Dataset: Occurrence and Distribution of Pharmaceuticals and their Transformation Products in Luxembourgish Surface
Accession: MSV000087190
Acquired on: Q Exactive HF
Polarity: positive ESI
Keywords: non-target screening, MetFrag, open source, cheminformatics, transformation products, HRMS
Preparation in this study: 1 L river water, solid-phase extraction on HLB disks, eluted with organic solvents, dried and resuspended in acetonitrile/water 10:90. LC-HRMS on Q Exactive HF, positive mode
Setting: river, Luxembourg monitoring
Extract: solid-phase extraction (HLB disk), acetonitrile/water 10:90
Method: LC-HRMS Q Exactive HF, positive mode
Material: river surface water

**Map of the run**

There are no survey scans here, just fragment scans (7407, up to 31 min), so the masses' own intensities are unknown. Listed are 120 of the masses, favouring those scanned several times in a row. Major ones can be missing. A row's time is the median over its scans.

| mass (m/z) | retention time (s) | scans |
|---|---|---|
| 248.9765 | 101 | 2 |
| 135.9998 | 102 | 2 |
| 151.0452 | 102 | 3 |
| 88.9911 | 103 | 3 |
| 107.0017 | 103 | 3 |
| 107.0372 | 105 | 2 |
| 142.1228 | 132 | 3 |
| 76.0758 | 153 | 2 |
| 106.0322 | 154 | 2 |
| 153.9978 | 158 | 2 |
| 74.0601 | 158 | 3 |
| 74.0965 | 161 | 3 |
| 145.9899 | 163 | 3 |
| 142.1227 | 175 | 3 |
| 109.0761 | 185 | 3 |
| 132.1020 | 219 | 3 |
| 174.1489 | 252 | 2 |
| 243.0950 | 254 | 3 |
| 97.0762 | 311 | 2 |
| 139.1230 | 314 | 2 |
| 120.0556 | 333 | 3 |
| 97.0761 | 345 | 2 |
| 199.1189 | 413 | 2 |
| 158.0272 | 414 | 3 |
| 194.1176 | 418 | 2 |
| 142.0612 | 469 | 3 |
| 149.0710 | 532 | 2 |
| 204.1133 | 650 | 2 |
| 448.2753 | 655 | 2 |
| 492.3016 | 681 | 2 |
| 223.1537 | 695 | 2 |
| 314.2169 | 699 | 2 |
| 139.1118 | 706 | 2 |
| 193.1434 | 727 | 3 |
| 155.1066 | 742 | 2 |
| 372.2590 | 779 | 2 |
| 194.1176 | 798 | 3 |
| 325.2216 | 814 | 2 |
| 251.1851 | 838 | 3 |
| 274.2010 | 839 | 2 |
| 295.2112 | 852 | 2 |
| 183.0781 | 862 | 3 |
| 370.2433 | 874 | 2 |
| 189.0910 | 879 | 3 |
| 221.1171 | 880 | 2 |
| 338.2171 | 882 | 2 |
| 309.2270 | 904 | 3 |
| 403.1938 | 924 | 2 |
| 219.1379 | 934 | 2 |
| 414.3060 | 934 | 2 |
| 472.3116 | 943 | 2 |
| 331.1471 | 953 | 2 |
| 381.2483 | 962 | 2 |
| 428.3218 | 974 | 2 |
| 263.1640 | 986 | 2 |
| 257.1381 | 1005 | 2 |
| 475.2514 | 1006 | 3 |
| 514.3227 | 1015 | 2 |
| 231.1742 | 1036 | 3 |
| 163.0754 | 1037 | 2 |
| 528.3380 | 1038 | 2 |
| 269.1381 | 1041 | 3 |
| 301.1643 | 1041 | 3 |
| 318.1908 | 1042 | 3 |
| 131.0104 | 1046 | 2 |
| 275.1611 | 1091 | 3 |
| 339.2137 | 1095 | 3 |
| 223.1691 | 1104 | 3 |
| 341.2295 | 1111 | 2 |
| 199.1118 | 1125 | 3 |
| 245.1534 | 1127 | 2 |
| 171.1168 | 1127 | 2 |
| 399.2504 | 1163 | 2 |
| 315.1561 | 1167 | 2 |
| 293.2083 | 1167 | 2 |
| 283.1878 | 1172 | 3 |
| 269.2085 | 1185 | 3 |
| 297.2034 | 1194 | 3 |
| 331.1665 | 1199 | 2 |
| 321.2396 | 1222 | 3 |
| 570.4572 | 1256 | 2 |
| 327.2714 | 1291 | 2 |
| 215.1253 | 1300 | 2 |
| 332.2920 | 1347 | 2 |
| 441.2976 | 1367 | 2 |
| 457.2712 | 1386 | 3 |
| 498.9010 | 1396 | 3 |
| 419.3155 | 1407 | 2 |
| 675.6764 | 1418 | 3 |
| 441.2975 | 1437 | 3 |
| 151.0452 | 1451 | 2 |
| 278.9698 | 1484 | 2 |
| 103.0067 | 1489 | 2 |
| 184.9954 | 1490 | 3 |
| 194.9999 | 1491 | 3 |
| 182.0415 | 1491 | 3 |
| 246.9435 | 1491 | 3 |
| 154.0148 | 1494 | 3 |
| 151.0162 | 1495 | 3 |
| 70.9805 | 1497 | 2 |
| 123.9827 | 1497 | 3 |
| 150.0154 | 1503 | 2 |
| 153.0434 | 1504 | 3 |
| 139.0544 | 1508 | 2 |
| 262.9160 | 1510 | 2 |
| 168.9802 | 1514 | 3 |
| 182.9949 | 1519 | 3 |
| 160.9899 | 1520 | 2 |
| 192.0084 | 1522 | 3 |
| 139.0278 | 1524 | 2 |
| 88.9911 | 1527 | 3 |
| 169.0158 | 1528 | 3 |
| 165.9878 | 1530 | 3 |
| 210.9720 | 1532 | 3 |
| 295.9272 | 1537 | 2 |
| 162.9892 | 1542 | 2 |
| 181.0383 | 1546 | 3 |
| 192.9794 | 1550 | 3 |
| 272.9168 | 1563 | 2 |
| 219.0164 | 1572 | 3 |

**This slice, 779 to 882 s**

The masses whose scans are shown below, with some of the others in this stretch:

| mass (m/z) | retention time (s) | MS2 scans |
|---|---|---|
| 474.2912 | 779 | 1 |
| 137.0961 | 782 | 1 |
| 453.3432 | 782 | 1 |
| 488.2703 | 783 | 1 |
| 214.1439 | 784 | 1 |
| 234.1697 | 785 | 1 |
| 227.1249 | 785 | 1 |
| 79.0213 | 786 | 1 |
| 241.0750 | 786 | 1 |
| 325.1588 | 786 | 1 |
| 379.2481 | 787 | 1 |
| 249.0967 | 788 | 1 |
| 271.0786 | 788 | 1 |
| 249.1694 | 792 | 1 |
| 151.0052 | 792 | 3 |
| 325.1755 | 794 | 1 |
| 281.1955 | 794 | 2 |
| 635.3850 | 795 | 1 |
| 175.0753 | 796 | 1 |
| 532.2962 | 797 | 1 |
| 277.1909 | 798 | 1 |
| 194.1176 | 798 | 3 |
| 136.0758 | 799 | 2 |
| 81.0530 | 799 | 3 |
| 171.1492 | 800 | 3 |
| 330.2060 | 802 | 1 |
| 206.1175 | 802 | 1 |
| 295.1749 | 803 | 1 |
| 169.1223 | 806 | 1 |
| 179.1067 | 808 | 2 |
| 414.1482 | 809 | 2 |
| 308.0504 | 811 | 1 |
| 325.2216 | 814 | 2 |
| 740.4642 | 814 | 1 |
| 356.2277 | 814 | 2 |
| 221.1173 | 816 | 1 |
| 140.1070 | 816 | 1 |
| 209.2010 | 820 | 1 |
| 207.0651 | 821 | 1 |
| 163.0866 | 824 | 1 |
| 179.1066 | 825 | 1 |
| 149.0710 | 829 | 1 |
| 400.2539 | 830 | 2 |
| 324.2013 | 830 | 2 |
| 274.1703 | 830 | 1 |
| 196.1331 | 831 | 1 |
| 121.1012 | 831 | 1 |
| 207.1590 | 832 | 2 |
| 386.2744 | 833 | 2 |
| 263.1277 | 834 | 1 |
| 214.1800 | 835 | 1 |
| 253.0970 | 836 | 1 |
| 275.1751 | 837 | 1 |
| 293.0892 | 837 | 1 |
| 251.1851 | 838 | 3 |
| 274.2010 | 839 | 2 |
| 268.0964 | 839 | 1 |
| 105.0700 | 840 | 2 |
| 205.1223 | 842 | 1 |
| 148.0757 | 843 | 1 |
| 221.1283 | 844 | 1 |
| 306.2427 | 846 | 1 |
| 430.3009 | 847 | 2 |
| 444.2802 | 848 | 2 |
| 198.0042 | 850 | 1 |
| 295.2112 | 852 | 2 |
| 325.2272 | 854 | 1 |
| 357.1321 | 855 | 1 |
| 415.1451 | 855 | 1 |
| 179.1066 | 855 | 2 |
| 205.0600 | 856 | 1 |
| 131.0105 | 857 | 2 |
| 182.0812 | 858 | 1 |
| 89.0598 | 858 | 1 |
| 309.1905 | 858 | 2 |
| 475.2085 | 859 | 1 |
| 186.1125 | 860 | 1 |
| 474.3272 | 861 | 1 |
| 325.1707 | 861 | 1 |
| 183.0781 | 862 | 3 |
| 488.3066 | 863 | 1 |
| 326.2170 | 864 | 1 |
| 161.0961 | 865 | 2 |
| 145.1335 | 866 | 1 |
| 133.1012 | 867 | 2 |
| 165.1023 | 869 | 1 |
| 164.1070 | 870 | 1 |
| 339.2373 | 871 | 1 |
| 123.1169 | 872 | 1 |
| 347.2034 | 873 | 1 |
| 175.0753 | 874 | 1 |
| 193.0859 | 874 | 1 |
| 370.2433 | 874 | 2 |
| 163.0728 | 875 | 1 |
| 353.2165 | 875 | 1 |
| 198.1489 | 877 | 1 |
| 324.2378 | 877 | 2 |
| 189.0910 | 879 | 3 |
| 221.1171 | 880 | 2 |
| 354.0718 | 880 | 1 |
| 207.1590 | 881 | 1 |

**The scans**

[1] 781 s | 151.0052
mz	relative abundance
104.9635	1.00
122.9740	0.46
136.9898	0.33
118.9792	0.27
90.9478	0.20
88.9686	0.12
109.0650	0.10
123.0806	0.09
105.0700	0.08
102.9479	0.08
Likely inorganic or metal-containing ion. (p = 0.80)

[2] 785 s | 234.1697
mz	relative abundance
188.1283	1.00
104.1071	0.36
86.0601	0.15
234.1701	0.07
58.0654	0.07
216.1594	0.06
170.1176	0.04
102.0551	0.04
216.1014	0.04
Composition C11H24NO4+; not identified further. (p = 1.00).
Assigned peaks: 58.0654 C3H8N+ | 86.0601 C4H8NO+ | 104.1071 C5H14NO+ | 170.1176 C9H16NO2+ | 188.1283 C9H18NO3+ loss of C2H6O | 216.1594 C11H22NO3+ loss of H2O | 234.1701 C11H24NO4+ precursor

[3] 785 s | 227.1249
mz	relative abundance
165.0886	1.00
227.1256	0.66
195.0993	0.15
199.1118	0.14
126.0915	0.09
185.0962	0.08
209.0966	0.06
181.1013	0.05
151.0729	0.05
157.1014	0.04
Ion formula probably C10H20NaO4+. This spectrum alone may not be enough to confirm it. (p = 0.51).
Assigned peaks: 151.0729 C7H12NaO2+ loss of C3H8O2 | 165.0886 C8H14NaO2+ loss of C2H6O2 | 195.0993 C9H16NaO3+ loss of CH4O | 227.1256 C10H20NaO4+ precursor

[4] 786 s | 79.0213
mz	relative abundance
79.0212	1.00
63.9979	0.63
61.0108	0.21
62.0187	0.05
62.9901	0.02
Best structure, with high confidence: Dimethyl sulfoxide, C[S+](C)[O-] (C2H6OS, [M+H]+). (p = 0.90).
Chance of each structure for C2H6OS [M+H]+: Dimethyl sulfoxide, C[S+](C)[O-] 90% | not listed 10%
Assigned peaks: 61.0108 C2H5S+ loss of H2O | 79.0212 C2H7OS+ precursor

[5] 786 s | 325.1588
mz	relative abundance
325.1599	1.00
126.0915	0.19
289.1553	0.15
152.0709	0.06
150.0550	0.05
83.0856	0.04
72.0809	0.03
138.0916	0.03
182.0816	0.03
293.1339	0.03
[M+Na]+ of C11H22N6O4; best candidate, uncertain: COCN(COC)c1nc(N)nc(N(COC)COC)n1. Another ion of the same compound would help confirm this. (p = 0.56).
Assigned peaks: 72.0809 C4H10N+ | 83.0856 C6H11+ | 126.0915 C7H12NO+ | 138.0916 C8H12NO+ | 150.0550 C8H8NO2+ | 152.0709 C8H10NO2+ | 293.1339 C10H18N6NaO3+ loss of CH4O | 325.1599 C11H22N6NaO4+ precursor

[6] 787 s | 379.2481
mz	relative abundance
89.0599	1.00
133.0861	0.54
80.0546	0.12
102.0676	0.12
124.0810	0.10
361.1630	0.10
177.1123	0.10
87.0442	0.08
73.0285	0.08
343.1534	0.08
C22H35O5+; most likely C22H34O5 as [M+H]+. No structure assigned. (p = 0.84).
Assigned peaks: 73.0285 C3H5O2+ | 87.0442 C4H7O2+

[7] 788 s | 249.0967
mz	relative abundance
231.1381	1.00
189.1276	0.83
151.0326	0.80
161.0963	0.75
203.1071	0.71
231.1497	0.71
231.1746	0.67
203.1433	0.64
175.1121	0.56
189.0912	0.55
No formula scored well. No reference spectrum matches.

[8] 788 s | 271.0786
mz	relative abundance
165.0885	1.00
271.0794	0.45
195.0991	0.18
Ion formula probably C10H16NaO7+. (p = 0.58).
Chance of each structure for C10H16O7 [M+Na]+: 5-ethoxy-3-ethoxycarbonyl-3-hydroxy-5-oxopentanoic acid, CCOC(=O)CC(O)(CC(=O)O)C(=O)OCC 6% | triethyl hydroxymethanetricarboxylate, CCOC(=O)C(O)(C(=O)OCC)C(=O)OCC 5% | not listed 89%
Assigned peaks: 165.0885 C8H14NaO2+ | 271.0794 C10H16NaO7+ precursor

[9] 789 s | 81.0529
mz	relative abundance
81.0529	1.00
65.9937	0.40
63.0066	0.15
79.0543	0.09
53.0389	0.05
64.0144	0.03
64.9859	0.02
Ion formula probably C5H6N+. The selected precursor is its M+1 isotope peak.

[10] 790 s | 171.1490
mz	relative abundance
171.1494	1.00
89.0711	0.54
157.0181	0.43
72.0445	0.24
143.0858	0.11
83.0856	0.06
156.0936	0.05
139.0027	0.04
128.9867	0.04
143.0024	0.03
[M+H]+ of C9H18N2O; a weak lead is 3-Cyclohexyl-1,1-dimethylurea, CN(C)C(=O)NC1CCCCC1 or something close to it. (p = 0.56).
Chance of each structure for C9H18N2O [M+H]+: 3-Cyclohexyl-1,1-dimethylurea, CN(C)C(=O)NC1CCCCC1 28% | not listed 72%
Assigned peaks: 72.0445 C3H6NO+ loss of C6H13N | 83.0856 C6H11+ loss of C3H8N2O | 89.0711 C3H9N2O+ loss of C6H10 | 171.1494 C9H19N2O+ precursor

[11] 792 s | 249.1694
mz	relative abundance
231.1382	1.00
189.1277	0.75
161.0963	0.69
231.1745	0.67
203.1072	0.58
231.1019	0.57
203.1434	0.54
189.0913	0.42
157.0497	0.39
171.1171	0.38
Ion formula probably C12H25O5+. This spectrum alone may not be enough to confirm it.

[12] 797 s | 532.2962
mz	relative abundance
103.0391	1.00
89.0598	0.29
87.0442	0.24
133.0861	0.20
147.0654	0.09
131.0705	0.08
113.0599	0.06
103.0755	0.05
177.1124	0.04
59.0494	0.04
C22H46NO13+; most likely C22H42O13 as [M+NH4]+. No structure assigned. (p = 0.97).
Chance of each structure for C22H42O13 [M+NH4]+: COC(=O)CCOCCOCCOCCOCCOCCOCCOCCOCCOCC(=O)O 11% | O=CCOCCOCCOCCOCCOCCOCCOCCOCCOCCOCC(=O)O 11% | COC(=O)COCCOCCOCCOCCOCCOCCOCCOCCOCC(=O)OC 6% | CC(=O)OCCOCCOCCOCCOCCOCCOCCOCCOCCOCC(=O)O 6% | not listed 66%
Assigned peaks: 59.0494 C3H7O+ | 87.0442 C4H7O2+ | 89.0598 C4H9O2+ | 103.0391 C4H7O3+ | 103.0755 C5H11O2+ | 113.0599 C6H9O2+ | 131.0705 C6H11O3+ | 133.0861 C6H13O3+ | 147.0654 C6H11O4+ | 177.1124 C8H17O4+

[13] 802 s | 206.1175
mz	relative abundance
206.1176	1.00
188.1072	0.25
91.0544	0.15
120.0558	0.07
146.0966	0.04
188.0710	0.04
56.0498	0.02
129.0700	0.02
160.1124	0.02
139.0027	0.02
Composition C12H16NO2+; not identified further. (p = 0.99).
Assigned peaks: 56.0498 C3H6N+ | 91.0544 C7H7+ | 129.0700 C10H9+ loss of C2H7NO2 | 146.0966 C10H12N+ loss of C2H4O2 | 160.1124 C11H14N+ loss of CH2O2 | 188.1072 C12H14NO+ loss of H2O | 206.1176 C12H16NO2+ precursor

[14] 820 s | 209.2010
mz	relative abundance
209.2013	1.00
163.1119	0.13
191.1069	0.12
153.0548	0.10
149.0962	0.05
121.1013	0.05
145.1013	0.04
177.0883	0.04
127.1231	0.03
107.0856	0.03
Ion formula probably C13H25N2+. This spectrum alone may not be enough to confirm it.

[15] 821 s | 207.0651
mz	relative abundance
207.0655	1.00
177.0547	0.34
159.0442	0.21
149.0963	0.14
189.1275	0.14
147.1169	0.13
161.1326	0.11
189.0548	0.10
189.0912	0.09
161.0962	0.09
Composition C11H11O4+; not identified further. (p = 0.99).
Assigned peaks: 159.0442 C10H7O2+ loss of CH4O2 | 177.0547 C10H9O3+ loss of CH2O | 189.0548 C11H9O3+ loss of H2O | 207.0655 C11H11O4+ precursor

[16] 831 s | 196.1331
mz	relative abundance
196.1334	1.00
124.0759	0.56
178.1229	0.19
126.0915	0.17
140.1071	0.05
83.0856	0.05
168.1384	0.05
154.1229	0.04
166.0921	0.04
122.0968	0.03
Composition C11H18NO2+; not identified further. (p = 0.99).
Assigned peaks: 83.0856 C6H11+ | 122.0968 C8H12N+ loss of C3H6O2 | 124.0759 C7H10NO+ loss of C4H8O | 126.0915 C7H12NO+ loss of C4H6O | 140.1071 C8H14NO+ loss of C3H4O | 154.1229 C9H16NO+ loss of C2H2O | 168.1384 C10H18NO+ loss of CO | 178.1229 C11H16NO+ loss of H2O | 196.1334 C11H18NO2+ precursor

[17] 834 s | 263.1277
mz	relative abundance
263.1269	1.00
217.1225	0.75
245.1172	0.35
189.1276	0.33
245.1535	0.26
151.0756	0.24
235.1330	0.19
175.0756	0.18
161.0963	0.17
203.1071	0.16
Level 3: related to the [M+H]+ ion of Terrecyclic Acid, C=C1C(=O)CC2C3CCC(C(=O)O)C12CC3(C)C, with +O -H2 (+13.9793 Da). (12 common, 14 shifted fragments) Likely C15H18O4, observed as [M+H]+. The formula is firmer than the structure.
Assigned peaks: 151.0756 C9H11O2+ | 161.0963 C11H13O+ | 175.0756 C11H11O2+ loss of C4H8O2 | 189.1276 C13H17O+ loss of C2H2O3 | 203.1071 C13H15O2+ loss of C2H4O2 | 217.1225 C14H17O2+ loss of CH2O2 | 235.1330 C14H19O3+ loss of CO | 245.1172 C15H17O3+ loss of H2O | 263.1269 C15H19O4+ precursor

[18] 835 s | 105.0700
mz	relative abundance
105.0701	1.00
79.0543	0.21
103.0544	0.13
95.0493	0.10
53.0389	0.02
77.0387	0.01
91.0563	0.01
Composition C8H9+; not identified further. (p = 1.00).
Assigned peaks: 53.0389 C4H5+ loss of C4H4 | 77.0387 C6H5+ loss of C2H4 | 79.0543 C6H7+ loss of C2H2 | 105.0701 C8H9+ precursor

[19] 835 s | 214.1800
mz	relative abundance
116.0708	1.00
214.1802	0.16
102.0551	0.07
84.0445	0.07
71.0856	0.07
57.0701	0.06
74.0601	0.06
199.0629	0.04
Composition C12H24NO2+; not identified further. (p = 1.00).
Assigned peaks: 57.0701 C4H9+ | 71.0856 C5H11+ | 74.0601 C3H8NO+ | 84.0445 C4H6NO+ | 102.0551 C4H8NO2+ | 116.0708 C5H10NO2+ loss of C7H14 | 214.1802 C12H24NO2+ precursor

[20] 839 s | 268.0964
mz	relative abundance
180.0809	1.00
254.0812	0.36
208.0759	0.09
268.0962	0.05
C16H14NO3+; most likely C16H13NO3 as [M+H]+. No structure assigned. (p = 0.71).
Chance of each structure for C16H13NO3 [M+H]+: COC(=O)N1c2ccccc2C2OC2c2ccccc21 (in silico) 11% | not listed 89%
Assigned peaks: 180.0809 C13H10N+ loss of C3H4O3 | 208.0759 C14H10NO+ loss of C2H4O2 | 254.0812 C15H12NO3+ loss of CH2 | 268.0962 C16H14NO3+ precursor

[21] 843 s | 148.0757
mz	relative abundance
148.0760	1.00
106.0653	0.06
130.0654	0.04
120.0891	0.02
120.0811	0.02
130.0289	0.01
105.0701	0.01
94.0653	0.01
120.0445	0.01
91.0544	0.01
C9H10NO+; most likely C9H9NO as [M+H]+. No structure assigned. (p = 0.95).
Chance of each structure for C9H9NO [M+H]+: O=C1CCc2ccccc2N1 49% | not listed 51%
Assigned peaks: 91.0544 C7H7+ loss of C2H3NO | 94.0653 C6H8N+ loss of C3H2O | 105.0701 C8H9+ loss of HNCO | 106.0653 C7H8N+ loss of C2H2O | 120.0445 C7H6NO+ loss of C2H4 | 120.0811 C8H10N+ loss of CO | 130.0654 C9H8N+ loss of H2O | 148.0760 C9H10NO+ precursor

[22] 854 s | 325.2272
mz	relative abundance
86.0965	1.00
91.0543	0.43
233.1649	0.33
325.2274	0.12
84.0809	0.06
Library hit: Denatonium; C21H29N2O; [M]+; CC[N+](CC)(CC(=O)Nc1c(C)cccc1C)Cc1ccccc1.
Assigned peaks: 84.0809 C5H10N+ | 86.0965 C5H12N+ | 91.0543 C7H7+ benzyl/tropylium | 233.1649 C14H21N2O+ loss of C7H8 | 325.2274 C21H29N2O+ precursor

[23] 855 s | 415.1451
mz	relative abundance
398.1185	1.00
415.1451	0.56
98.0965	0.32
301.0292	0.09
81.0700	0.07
Best structure, with high confidence: flecainide, O=C(NCC1CCCCN1)c1cc(OCC(F)(F)F)ccc1OCC(F)(F)F (C17H20F6N2O3, [M+H]+). (p = 0.95).
Chance of each structure for C17H20F6N2O3 [M+H]+: flecainide, O=C(NCC1CCCCN1)c1cc(OCC(F)(F)F)ccc1OCC(F)(F)F 95% | not listed 5%
Assigned peaks: 81.0700 C6H9+ | 98.0965 C6H12N+ | 301.0292 C11H7F6O3+ | 398.1185 C17H18F6NO3+ loss of NH3 | 415.1451 C17H21F6N2O3+ precursor

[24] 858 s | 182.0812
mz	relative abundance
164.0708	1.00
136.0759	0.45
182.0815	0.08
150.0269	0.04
C9H12NO3+; most likely C9H11NO3 as [M+H]+. No structure assigned. (p = 0.85).
Chance of each structure for C9H11NO3 [M+H]+: Tyrosine, NC(Cc1ccc(O)cc1)C(=O)O 13% | not listed 87%
Assigned peaks: 136.0759 C8H10NO+ loss of CH2O2 | 164.0708 C9H10NO2+ loss of H2O | 182.0815 C9H12NO3+ precursor

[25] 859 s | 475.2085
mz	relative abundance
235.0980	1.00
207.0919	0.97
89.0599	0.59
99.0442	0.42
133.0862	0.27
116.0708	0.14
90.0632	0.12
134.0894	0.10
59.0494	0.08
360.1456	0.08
C25H27N6O4+; most likely C25H26N6O4 as [M+H]+. No structure assigned. (p = 0.93).
Assigned peaks: 59.0494 C3H7O+ | 99.0442 C5H7O2+ | 116.0708 C5H10NO2+ | 207.0919 C14H11N2+ | 235.0980 C14H11N4+ | 360.1456 C20H18N5O2+

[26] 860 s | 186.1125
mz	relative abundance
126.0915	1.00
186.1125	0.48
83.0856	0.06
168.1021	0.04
Composition C9H16NO3+; not identified further. (p = 0.99).
Assigned peaks: 83.0856 C6H11+ | 126.0915 C7H12NO+ loss of C2H4O2 | 168.1021 C9H14NO2+ loss of H2O | 186.1125 C9H16NO3+ precursor

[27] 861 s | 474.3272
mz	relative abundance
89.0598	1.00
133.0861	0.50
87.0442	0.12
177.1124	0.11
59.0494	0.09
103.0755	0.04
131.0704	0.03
C21H48NO10+; most likely C21H44O10 as [M+NH4]+. No structure assigned. (p = 0.99).
Chance of each structure for C21H44O10 [M+NH4]+: CCOCCOCCOCCOCCOCCOCCOCCOCCOCCOC 12% | not listed 88%
Assigned peaks: 59.0494 C3H7O+ | 87.0442 C4H7O2+ | 89.0598 C4H9O2+ | 133.0861 C6H13O3+ | 177.1124 C8H17O4+

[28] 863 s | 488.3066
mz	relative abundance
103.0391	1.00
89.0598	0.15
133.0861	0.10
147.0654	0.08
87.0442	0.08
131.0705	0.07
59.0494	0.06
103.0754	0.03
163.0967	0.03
C21H46NO11+; most likely C21H42O11 as [M+NH4]+. No structure assigned. (p = 0.97).
Chance of each structure for C21H42O11 [M+NH4]+: CC(C)(C)OC(=O)COCCOCCOCCOCCOCCOCCOCCOCO (in silico) 15% | CCOC(=O)COCCOCCOCCOCCOCCOCCOCCOCCOC 4% | not listed 81%
Assigned peaks: 59.0494 C3H7O+ | 87.0442 C4H7O2+ | 89.0598 C4H9O2+ | 103.0391 C4H7O3+ | 131.0705 C6H11O3+ | 133.0861 C6H13O3+ | 147.0654 C6H11O4+

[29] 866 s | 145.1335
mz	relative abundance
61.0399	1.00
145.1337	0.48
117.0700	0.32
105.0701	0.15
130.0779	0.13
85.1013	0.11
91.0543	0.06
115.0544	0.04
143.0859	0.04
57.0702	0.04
C7H17N2O+; most likely C7H16N2O as [M+H]+. No structure assigned. (p = 0.99).
Chance of each structure for C7H16N2O [M+H]+: N-hexyl-N-methylnitrous amide, CCCCCCN(C)N=O 10% | not listed 90%
Assigned peaks: 85.1013 C6H13+ loss of CH4N2O | 145.1337 C7H17N2O+ precursor

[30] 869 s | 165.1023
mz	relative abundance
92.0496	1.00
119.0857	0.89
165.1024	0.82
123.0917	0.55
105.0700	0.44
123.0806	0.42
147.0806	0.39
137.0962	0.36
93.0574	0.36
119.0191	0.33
C9H13N2O+; most likely C9H12N2O as [M+H]+. No structure assigned. (p = 0.98).
Assigned peaks: 92.0496 C6H6N+ loss of C3H7NO | 93.0574 C6H7N+• | 105.0700 C8H9+ loss of CH4N2O | 123.0806 C8H11O+ loss of CH2N2 | 123.0917 C7H11N2+ loss of C2H2O | 165.1024 C9H13N2O+ precursor

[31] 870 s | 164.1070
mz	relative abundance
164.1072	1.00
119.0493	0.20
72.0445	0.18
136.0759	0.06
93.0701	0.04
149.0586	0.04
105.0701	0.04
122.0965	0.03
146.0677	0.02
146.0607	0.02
C10H14NO+; most likely C10H13NO as [M+H]+. No structure assigned. (p = 0.97).
Assigned peaks: 72.0445 C3H6NO+ loss of C7H8 | 93.0701 C7H9+ loss of C3H5NO | 105.0701 C8H9+ loss of C2H5NO | 119.0493 C8H7O+ loss of C2H7N | 122.0965 C8H12N+ loss of C2H2O | 136.0759 C8H10NO+ loss of C2H4 | 164.1072 C10H14NO+ precursor

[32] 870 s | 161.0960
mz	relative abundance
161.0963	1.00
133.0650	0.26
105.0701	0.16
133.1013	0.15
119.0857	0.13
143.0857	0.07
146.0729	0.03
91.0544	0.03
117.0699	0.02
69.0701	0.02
Composition C11H13O+; not identified further. (p = 0.99).
Assigned peaks: 69.0701 C5H9+ loss of C6H4O | 91.0544 C7H7+ loss of C4H6O | 105.0701 C8H9+ loss of C3H4O | 117.0699 C9H9+ loss of C2H4O | 119.0857 C9H11+ loss of C2H2O | 133.0650 C9H9O+ loss of C2H4 | 133.1013 C10H13+ loss of CO | 143.0857 C11H11+ loss of H2O | 146.0729 C10H10O+• | 161.0963 C11H13O+ precursor

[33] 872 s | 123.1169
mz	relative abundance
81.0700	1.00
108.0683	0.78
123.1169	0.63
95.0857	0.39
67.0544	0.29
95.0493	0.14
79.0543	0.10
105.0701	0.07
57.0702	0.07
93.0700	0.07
Composition C9H15+; not identified further. (p = 1.00).
Assigned peaks: 57.0702 C4H9+ loss of C5H6 | 67.0544 C5H7+ loss of C4H8 | 79.0543 C6H7+ loss of C3H8 | 81.0700 C6H9+ loss of C3H6 | 93.0700 C7H9+ loss of C2H6 | 95.0857 C7H11+ loss of C2H4 | 123.1169 C9H15+ precursor

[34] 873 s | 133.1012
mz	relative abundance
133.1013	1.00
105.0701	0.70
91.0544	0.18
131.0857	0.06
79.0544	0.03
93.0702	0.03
Composition C10H13+; not identified further. (p = 1.00).
Assigned peaks: 79.0544 C6H7+ loss of C4H6 | 91.0544 C7H7+ loss of C3H6 | 105.0701 C8H9+ loss of C2H4 | 133.1013 C10H13+ precursor

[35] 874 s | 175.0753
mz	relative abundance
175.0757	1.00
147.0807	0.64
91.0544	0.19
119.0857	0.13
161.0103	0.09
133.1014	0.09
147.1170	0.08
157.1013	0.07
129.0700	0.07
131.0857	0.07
Composition C11H11O2+; not identified further. (p = 1.00).
Assigned peaks: 91.0544 C7H7+ loss of C4H4O2 | 119.0857 C9H11+ loss of C2O2 | 129.0700 C10H9+ loss of CH2O2 | 131.0857 C10H11+ loss of CO2 | 147.0807 C10H11O+ loss of CO | 175.0757 C11H11O2+ precursor

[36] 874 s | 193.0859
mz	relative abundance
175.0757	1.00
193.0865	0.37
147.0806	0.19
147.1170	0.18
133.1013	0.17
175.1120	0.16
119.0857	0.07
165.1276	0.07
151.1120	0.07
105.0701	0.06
Composition C11H13O3+; not identified further. (p = 1.00).
Assigned peaks: 105.0701 C8H9+ loss of C3H4O3 | 119.0857 C9H11+ loss of C2H2O3 | 147.0806 C10H11O+ loss of CH2O2 | 175.0757 C11H11O2+ loss of H2O | 193.0865 C11H13O3+ precursor

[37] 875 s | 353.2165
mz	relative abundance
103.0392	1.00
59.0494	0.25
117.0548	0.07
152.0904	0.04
Composition C16H33O8+; not identified further. (p = 0.99).
Assigned peaks: 59.0494 C3H7O+ | 103.0392 C4H7O3+ | 117.0548 C5H9O3+

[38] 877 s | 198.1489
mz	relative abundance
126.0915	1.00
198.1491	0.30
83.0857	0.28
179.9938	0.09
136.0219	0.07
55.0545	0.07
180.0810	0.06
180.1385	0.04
Composition C11H20NO2+; not identified further. (p = 1.00).
Assigned peaks: 55.0545 C4H7+ | 83.0857 C6H11+ | 126.0915 C7H12NO+ loss of C4H8O | 180.1385 C11H18NO+ loss of H2O | 198.1491 C11H20NO2+ precursor

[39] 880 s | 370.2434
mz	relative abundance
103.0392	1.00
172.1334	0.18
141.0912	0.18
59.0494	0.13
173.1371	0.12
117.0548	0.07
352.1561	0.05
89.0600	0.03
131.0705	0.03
C16H36NO8+; most likely C16H32O8 as [M+NH4]+. No structure assigned. (p = 0.93).
Chance of each structure for C16H32O8 [M+NH4]+: CCCCOC(=O)COCCOCCOCCOCCOCCO 18% | CC(C)(C)OC(=O)COCCOCCOCCOCCOCCO 5% | not listed 77%
Assigned peaks: 59.0494 C3H7O+ | 103.0392 C4H7O3+ | 117.0548 C5H9O3+ | 141.0912 C8H13O2+ | 172.1334 C9H18NO2+

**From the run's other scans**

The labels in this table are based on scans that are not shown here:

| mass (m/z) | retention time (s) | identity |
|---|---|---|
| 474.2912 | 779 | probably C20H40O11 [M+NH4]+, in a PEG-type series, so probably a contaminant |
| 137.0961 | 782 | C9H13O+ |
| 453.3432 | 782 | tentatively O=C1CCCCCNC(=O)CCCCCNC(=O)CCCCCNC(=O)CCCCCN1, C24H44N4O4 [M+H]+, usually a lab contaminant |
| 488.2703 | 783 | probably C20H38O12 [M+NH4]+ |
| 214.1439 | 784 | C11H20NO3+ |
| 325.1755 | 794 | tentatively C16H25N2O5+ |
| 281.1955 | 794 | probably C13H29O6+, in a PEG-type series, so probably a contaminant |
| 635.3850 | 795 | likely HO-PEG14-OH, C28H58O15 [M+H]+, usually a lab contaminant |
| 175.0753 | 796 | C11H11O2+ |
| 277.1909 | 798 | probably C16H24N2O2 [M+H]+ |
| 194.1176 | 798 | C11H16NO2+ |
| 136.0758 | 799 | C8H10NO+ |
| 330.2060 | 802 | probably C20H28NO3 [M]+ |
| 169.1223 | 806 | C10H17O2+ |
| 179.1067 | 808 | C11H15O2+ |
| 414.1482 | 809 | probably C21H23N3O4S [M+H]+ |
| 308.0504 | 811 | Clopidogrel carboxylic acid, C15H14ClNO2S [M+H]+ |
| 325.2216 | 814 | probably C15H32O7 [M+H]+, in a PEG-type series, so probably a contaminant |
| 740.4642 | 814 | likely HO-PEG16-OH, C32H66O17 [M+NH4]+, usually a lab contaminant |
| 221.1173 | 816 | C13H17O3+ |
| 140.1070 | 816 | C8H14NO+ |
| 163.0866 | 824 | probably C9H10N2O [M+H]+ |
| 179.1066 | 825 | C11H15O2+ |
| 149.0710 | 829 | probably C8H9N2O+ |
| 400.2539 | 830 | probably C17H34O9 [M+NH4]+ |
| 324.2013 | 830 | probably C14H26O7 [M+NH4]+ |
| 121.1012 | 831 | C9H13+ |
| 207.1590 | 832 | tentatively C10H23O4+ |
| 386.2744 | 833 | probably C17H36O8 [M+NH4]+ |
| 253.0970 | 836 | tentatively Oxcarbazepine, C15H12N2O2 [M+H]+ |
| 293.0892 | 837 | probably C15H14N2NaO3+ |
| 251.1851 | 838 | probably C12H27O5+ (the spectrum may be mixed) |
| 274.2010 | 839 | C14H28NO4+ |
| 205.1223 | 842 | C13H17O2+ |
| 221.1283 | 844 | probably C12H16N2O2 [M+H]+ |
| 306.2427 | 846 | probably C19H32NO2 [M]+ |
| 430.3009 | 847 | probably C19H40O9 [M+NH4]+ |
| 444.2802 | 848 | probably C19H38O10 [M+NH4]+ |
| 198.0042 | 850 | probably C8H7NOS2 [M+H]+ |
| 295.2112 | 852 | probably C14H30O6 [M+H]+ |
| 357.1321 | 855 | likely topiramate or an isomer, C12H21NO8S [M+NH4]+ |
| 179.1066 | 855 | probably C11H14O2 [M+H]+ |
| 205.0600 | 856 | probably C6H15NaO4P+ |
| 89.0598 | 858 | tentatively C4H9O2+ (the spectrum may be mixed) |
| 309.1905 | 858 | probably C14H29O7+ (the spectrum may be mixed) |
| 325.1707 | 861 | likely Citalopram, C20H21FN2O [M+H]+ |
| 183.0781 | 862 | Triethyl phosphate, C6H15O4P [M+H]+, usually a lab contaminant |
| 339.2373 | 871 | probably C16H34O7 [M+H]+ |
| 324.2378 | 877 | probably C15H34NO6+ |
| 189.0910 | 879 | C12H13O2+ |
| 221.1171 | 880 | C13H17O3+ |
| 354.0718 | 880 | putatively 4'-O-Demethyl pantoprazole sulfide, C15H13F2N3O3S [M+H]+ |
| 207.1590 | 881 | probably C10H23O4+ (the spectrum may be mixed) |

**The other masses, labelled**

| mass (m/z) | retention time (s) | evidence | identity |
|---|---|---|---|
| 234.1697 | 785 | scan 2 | C11H24NO4+ |
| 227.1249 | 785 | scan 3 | tentatively C10H20NaO4+ |
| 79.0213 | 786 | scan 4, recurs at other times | Dimethyl sulfoxide, C2H6OS [M+H]+, usually a lab contaminant (perhaps background, or a peak's tail) |
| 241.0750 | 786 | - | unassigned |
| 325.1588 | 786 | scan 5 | tentatively COCN(COC)c1nc(N)nc(N(COC)COC)n1, C11H22N6O4 [M+Na]+, usually a lab contaminant |
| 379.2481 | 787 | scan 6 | probably C22H34O5 [M+H]+ |
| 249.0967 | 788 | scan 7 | unassigned |
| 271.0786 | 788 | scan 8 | tentatively C10H16NaO7+ |
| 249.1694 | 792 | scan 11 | tentatively C12H25O5+ |
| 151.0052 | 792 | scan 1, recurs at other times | probably an inorganic or metal-containing ion (perhaps background, or a peak's tail) |
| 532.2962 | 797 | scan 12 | probably C22H42O13 [M+NH4]+ |
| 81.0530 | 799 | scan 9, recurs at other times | perhaps an isotope peak of C5H6N+ (perhaps background, or a peak's tail) |
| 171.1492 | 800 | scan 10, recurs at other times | tentatively 3-Cyclohexyl-1,1-dimethylurea or an isomer, C9H18N2O [M+H]+ (perhaps background, or a peak's tail) |
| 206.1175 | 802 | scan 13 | C12H16NO2+ |
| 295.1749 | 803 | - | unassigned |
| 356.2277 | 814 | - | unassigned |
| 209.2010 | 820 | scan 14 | tentatively C13H25N2+ |
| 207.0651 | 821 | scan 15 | C11H11O4+ |
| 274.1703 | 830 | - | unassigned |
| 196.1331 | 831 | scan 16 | C11H18NO2+ |
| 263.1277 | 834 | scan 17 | probably C15H18O4 [M+H]+ |
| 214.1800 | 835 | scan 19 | C12H24NO2+ |
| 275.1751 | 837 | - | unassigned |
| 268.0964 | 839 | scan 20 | probably C16H13NO3 [M+H]+ |
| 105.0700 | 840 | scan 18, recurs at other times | C8H9+ (perhaps background, or a peak's tail) |
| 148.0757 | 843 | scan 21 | probably C9H9NO [M+H]+ |
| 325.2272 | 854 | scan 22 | putatively Denatonium, C21H29N2O [M]+, usually a lab contaminant |
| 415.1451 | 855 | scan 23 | flecainide, C17H20F6N2O3 [M+H]+ |
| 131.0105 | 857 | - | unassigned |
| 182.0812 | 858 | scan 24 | probably C9H11NO3 [M+H]+ |
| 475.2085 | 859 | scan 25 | probably C25H26N6O4 [M+H]+ |
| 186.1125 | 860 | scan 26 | C9H16NO3+ |
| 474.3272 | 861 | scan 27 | probably C21H44O10 [M+NH4]+ |
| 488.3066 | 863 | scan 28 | probably C21H42O11 [M+NH4]+ |
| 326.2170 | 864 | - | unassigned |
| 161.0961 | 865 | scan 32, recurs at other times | C11H13O+ (perhaps background, or a peak's tail) |
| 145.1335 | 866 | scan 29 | probably C7H16N2O [M+H]+ |
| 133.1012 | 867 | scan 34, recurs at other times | C10H13+ (perhaps background, or a peak's tail) |
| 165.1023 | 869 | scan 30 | probably C9H12N2O [M+H]+ |
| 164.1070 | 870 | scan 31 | probably C10H13NO [M+H]+ |
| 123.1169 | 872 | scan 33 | C9H15+ |
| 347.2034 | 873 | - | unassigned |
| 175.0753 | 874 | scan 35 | C11H11O2+ |
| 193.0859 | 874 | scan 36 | C11H13O3+ |
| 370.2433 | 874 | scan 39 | probably C16H32O8 [M+NH4]+ |
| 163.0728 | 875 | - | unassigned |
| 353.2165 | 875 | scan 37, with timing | probably [M+H]+ of the molecule that gives 370.2433 (C16H32O8) |
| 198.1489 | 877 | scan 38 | C11H20NO2+ |

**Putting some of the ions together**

- At 874 s, 2 masses probably come from one molecule, C16H32O8: 370.2433 [M+NH4]+ and 353.2165 [M+H]+.